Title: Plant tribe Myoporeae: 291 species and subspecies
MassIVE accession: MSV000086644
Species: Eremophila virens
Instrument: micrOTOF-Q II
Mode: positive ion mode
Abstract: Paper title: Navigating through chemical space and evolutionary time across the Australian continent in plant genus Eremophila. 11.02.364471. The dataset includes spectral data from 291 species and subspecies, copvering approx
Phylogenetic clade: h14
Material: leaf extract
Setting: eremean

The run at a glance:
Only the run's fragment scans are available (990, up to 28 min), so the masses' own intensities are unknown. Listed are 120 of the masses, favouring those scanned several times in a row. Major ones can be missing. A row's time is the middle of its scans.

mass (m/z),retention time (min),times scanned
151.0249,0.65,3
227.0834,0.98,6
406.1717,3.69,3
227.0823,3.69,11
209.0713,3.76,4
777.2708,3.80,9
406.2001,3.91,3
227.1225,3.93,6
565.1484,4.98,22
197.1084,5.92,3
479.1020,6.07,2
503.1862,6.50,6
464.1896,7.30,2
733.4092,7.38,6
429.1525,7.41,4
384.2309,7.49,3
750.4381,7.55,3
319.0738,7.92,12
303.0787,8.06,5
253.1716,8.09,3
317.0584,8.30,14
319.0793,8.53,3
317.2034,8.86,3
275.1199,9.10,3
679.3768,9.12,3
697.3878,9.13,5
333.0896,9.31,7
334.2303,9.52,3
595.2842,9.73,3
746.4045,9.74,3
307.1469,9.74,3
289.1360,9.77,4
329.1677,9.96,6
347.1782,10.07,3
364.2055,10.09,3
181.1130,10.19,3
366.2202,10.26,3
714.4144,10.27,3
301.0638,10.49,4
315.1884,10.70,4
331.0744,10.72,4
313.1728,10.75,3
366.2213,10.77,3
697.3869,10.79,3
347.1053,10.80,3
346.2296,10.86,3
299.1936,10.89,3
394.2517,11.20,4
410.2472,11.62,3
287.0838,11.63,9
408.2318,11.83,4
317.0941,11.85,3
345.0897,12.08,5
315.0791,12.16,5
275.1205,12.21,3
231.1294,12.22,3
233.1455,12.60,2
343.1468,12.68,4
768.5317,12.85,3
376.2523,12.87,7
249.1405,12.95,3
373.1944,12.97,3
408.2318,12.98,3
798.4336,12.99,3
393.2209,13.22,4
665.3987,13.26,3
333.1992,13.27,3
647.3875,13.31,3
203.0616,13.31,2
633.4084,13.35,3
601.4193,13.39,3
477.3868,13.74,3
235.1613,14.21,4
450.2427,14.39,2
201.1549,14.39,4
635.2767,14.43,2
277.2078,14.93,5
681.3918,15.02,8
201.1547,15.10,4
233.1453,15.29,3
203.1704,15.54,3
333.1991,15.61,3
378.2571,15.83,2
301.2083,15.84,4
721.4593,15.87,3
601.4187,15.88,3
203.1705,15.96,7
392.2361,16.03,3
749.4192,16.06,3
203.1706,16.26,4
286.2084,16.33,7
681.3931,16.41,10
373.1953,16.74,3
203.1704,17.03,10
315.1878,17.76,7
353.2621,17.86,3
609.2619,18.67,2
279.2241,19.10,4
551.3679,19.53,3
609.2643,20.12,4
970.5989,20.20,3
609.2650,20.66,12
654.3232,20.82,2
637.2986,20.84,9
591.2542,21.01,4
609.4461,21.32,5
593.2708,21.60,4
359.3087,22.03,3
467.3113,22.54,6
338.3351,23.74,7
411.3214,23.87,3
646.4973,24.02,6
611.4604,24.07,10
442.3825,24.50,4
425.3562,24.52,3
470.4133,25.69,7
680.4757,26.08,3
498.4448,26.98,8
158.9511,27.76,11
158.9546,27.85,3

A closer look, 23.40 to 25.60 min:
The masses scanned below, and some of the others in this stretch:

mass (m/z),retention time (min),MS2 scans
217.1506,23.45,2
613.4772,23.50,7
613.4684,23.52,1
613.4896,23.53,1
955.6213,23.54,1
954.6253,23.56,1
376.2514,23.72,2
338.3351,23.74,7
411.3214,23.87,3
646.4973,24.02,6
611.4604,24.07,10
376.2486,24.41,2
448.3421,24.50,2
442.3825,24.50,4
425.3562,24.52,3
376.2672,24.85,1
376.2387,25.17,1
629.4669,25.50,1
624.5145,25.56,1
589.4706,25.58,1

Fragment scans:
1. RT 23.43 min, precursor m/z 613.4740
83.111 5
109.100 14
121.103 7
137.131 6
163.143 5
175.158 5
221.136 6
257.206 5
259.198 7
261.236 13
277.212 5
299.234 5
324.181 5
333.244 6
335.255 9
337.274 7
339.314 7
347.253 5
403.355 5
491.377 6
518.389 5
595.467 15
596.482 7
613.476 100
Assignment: Best ion formula, uncertain: C39H65O5+.
Annotated peaks:
  613.476 C39H65O5+ (precursor)
  595.467 C39H63O4+ loss of H2O
  491.377 C30H51O5+
  403.355 C27H47O2+
  337.274 C21H37O3+
  335.255 C21H35O3+
  333.244 C21H33O3+
  299.234 C21H31O+
  137.131 C10H17+
  109.100 C8H13+

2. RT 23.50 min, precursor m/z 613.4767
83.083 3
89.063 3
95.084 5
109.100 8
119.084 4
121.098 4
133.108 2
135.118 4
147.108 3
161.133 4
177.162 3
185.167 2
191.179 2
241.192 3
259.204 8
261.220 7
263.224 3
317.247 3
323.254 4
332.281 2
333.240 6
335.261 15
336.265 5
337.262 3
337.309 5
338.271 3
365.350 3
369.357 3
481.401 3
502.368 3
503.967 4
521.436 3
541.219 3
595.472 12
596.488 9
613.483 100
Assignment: Best ion formula, uncertain: C39H65O5+.
Annotated peaks:
  613.483 C39H65O5+ (precursor)
  595.472 C39H63O4+ loss of H2O
  521.436 C36H57O2+ loss of C3H8O3
  481.401 C33H53O2+
  337.309 C22H41O2+
  335.261 C21H35O3+
  333.240 C21H33O3+
  323.254 C20H35O3+
  317.247 C21H33O2+
  263.224 C14H31O4+
  261.220 C18H29O+
  259.204 C18H27O+
  241.192 C18H25+
  191.179 C14H23+
  177.162 C13H21+
  161.133 C12H17+
  135.118 C10H15+
  119.084 C9H11+
  109.100 C8H13+
  95.084 C7H11+

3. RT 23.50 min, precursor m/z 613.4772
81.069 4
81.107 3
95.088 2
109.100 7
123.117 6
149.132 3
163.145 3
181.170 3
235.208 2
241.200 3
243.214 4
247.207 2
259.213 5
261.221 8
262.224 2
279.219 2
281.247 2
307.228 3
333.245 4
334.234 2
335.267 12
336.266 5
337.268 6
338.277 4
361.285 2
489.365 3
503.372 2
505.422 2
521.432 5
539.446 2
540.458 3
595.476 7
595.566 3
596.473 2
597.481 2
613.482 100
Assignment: Best ion formula, uncertain: C39H65O5+. This scan alone may not settle the call.
Annotated peaks:
  613.482 C39H65O5+ (precursor)
  595.476 C39H63O4+ loss of H2O
  539.446 C36H59O3+ loss of C3H6O2
  521.432 C36H57O2+ loss of C3H8O3
  505.422 C32H57O4+
  503.372 C31H51O5+
  333.245 C21H33O3+
  307.228 C19H31O3+
  281.247 C18H33O2+
  279.219 C14H31O5+
  261.221 C18H29O+
  247.207 C17H27O+
  149.132 C11H17+
  123.117 C9H15+
  109.100 C8H13+
  81.069 C6H9+

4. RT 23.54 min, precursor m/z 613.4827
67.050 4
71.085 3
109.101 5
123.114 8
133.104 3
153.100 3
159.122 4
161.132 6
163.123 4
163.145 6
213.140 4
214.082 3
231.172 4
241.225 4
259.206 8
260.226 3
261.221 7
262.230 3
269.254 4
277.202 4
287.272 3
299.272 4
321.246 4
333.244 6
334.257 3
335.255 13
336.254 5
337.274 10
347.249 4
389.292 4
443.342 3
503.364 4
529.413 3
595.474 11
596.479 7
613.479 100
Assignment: Best ion formula, uncertain: C39H65O5+.
Annotated peaks:
  613.479 C39H65O5+ (precursor)
  595.474 C39H63O4+ loss of H2O
  337.274 C21H37O3+
  335.255 C21H35O3+
  333.244 C21H33O3+
  321.246 C20H33O3+
  299.272 C22H35+
  287.272 C21H35+
  277.202 C14H29O5+
  261.221 C18H29O+
  259.206 C18H27O+
  231.172 C16H23O+
  161.132 C12H17+
  109.101 C8H13+
  71.085 C5H11+

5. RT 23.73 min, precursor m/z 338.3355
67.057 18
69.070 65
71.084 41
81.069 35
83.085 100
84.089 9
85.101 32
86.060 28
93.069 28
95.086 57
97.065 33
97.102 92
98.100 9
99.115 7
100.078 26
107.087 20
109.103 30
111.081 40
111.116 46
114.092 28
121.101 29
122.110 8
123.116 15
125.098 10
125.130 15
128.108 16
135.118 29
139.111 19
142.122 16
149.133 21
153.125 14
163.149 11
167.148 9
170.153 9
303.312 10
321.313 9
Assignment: Best ion formula, uncertain: C22H44NO+.
Annotated peaks:
  321.313 C22H41O+ loss of NH3
  170.153 C10H20NO+
  163.149 C12H19+
  153.125 C10H17O+
  149.133 C11H17+
  142.122 C8H16NO+
  139.111 C9H15O+
  135.118 C10H15+
  128.108 C7H14NO+
  123.116 C9H15+
  121.101 C9H13+
  114.092 C6H12NO+
  111.116 C8H15+
  111.081 C7H11O+
  109.103 C8H13+
  107.087 C8H11+
  97.102 C7H13+
  97.065 C6H9O+
  95.086 C7H11+
  93.069 C7H9+
  86.060 C4H8NO+
  85.101 C6H13+
  83.085 C6H11+
  81.069 C6H9+
  71.084 C5H11+
  69.070 C5H9+

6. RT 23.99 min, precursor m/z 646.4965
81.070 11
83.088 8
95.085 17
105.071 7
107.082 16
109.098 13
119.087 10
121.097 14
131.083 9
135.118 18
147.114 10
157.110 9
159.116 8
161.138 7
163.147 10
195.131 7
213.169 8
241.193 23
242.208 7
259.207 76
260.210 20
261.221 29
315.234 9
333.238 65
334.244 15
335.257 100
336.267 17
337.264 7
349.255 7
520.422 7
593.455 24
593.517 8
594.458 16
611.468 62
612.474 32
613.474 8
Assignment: Best ion formula, uncertain: C39H68NO6+.
Annotated peaks:
  611.468 C39H63O5+ loss of H2O + NH3
  594.458 C38H60NO4+
  593.455 C39H61O4+ loss of 2 H2O + NH3
  336.267 C24H34N+
  335.257 C21H35O3+
  315.234 C21H31O2+
  261.221 C18H29O+
  259.207 C18H27O+
  241.193 C18H25+
  163.147 C12H19+
  159.116 C12H15+
  135.118 C10H15+
  119.087 C9H11+
  105.071 C8H9+
  95.085 C7H11+
  81.070 C6H9+

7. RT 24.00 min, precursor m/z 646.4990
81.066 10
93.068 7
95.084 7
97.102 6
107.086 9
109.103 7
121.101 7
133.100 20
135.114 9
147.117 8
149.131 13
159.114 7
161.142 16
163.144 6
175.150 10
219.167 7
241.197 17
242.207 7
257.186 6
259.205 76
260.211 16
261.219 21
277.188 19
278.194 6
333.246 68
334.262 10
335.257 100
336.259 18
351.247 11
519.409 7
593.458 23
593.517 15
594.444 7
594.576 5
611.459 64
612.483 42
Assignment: Best ion formula, uncertain: C39H68NO6+.
Annotated peaks:
  611.459 C39H63O5+ loss of H2O + NH3
  594.444 C38H60NO4+
  593.458 C39H61O4+ loss of 2 H2O + NH3
  519.409 C32H55O5+
  335.257 C21H35O3+
  334.262 C17H36NO5+
  261.219 C18H29O+
  259.205 C18H27O+
  241.197 C18H25+
  149.131 C11H17+
  147.117 C11H15+
  133.100 C10H13+
  121.101 C9H13+
  109.103 C8H13+
  107.086 C8H11+
  97.102 C7H13+
  95.084 C7H11+

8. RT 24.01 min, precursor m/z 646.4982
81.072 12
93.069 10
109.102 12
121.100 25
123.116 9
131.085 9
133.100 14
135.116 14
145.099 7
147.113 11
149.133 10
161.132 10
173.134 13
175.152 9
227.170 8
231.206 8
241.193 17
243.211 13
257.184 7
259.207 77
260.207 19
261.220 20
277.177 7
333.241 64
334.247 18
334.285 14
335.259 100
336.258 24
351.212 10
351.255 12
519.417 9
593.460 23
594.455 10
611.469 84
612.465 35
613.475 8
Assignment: Best ion formula, uncertain: C39H68NO6+.
Annotated peaks:
  612.465 C38H62NO5+
  611.469 C39H63O5+ loss of H2O + NH3
  594.455 C38H60NO4+
  593.460 C39H61O4+ loss of 2 H2O + NH3
  519.417 C36H55O2+
  351.255 C21H35O4+
  335.259 C21H35O3+
  333.241 C21H33O3+
  277.177 C17H25O3+
  261.220 C18H29O+
  259.207 C18H27O+
  243.211 C18H27+
  241.193 C18H25+
  161.132 C12H17+
  149.133 C11H17+
  145.099 C11H13+
  135.116 C10H15+
  133.100 C10H13+
  131.085 C10H11+
  123.116 C9H15+
  121.100 C9H13+
  109.102 C8H13+
  93.069 C7H9+
  81.072 C6H9+

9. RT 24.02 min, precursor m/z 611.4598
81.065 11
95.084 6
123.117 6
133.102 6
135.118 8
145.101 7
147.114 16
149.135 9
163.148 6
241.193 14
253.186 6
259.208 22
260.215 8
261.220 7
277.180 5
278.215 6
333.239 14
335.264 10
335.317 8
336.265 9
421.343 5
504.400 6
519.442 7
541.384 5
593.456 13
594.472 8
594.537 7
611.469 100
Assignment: Best ion formula, uncertain: C39H63O5+.
Annotated peaks:
  611.469 C39H63O5+ (precursor)
  593.456 C39H61O4+ loss of H2O
  541.384 C34H53O5+ loss of C5H10
  519.442 C33H59O4+ loss of C6H4O
  421.343 C30H45O+
  333.239 C21H33O3+
  277.180 C17H25O3+
  261.220 C18H29O+
  259.208 C18H27O+
  241.193 C18H25+
  163.148 C12H19+
  145.101 C11H13+
  135.118 C10H15+
  133.102 C10H13+
  123.117 C9H15+
  95.084 C7H11+

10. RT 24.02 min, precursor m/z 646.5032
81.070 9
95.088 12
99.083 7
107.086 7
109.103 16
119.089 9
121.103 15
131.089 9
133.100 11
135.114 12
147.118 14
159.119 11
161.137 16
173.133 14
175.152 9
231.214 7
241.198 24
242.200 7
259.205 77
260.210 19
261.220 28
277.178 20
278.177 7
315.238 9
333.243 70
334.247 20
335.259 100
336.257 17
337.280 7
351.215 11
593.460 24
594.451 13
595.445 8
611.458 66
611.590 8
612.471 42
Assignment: Best ion formula, uncertain: C39H68NO6+.
Annotated peaks:
  594.451 C38H60NO4+
  593.460 C39H61O4+ loss of 2 H2O + NH3
  351.215 C20H31O5+
  335.259 C21H35O3+
  333.243 C21H33O3+
  278.177 C16H24NO3+
  277.178 C17H25O3+
  261.220 C18H29O+
  259.205 C18H27O+
  173.133 C13H17+
  147.118 C11H15+
  133.100 C10H13+
  121.103 C9H13+
  109.103 C8H13+
  107.086 C8H11+
  81.070 C6H9+

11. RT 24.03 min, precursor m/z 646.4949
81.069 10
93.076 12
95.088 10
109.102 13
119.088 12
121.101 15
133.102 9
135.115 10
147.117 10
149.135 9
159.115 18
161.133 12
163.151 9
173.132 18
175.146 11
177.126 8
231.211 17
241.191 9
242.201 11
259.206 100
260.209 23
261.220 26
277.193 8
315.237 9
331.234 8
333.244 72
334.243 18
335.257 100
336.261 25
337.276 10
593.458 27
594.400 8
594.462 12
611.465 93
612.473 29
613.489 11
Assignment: Best ion formula, uncertain: C39H68NO6+.
Annotated peaks:
  611.465 C39H63O5+ loss of H2O + NH3
  593.458 C39H61O4+ loss of 2 H2O + NH3
  335.257 C21H35O3+
  333.244 C21H33O3+
  277.193 C21H25+
  261.220 C18H29O+
  259.206 C18H27O+
  231.211 C17H27+
  177.126 C12H17O+
  175.146 C13H19+
  173.132 C13H17+
  161.133 C12H17+
  159.115 C12H15+
  147.117 C11H15+
  133.102 C10H13+
  121.101 C9H13+
  109.102 C8H13+
  81.069 C6H9+

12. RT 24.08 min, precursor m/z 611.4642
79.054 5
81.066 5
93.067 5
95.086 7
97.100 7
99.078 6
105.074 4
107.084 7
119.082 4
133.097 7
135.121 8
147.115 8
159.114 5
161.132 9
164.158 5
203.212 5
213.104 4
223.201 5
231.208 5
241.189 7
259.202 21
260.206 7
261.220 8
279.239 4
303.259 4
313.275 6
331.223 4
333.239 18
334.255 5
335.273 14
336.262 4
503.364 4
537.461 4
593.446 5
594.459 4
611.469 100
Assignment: Best ion formula, uncertain: C39H63O5+.

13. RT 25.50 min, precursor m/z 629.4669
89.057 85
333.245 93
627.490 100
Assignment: Best ion formula, uncertain: C37H66NaO6+. This ion alone may not settle the call.

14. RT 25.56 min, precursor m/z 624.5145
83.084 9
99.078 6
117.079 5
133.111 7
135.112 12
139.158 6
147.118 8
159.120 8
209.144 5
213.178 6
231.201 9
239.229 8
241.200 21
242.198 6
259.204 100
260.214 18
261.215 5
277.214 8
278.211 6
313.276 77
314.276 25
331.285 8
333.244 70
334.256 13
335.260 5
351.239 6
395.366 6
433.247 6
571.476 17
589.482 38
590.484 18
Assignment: Best ion formula, uncertain: C37H70NO6+. Likely class: Glycerolipids.
Annotated peaks:
  589.482 C37H65O5+ loss of H2O + NH3
  571.476 C37H63O4+ loss of 2 H2O + NH3
  331.285 C19H39O4+
  278.211 C17H28NO2+
  277.214 C18H29O2+
  259.204 C18H27O+
  147.118 C11H15+

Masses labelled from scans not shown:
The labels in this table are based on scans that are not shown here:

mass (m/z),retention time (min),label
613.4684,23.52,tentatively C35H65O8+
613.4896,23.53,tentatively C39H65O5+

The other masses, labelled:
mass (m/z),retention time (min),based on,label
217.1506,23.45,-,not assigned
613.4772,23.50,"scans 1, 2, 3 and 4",tentatively C39H65O5+
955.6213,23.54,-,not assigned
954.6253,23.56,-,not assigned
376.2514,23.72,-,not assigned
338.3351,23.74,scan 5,tentatively C22H44NO+
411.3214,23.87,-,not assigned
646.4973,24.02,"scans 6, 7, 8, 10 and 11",tentatively C39H68NO6+
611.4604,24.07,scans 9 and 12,tentatively C39H63O5+
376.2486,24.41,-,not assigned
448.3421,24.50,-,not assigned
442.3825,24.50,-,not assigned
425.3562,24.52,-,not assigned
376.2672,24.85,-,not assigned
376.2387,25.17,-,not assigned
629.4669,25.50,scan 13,tentatively C37H66NaO6+
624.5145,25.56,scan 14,tentatively C37H70NO6+
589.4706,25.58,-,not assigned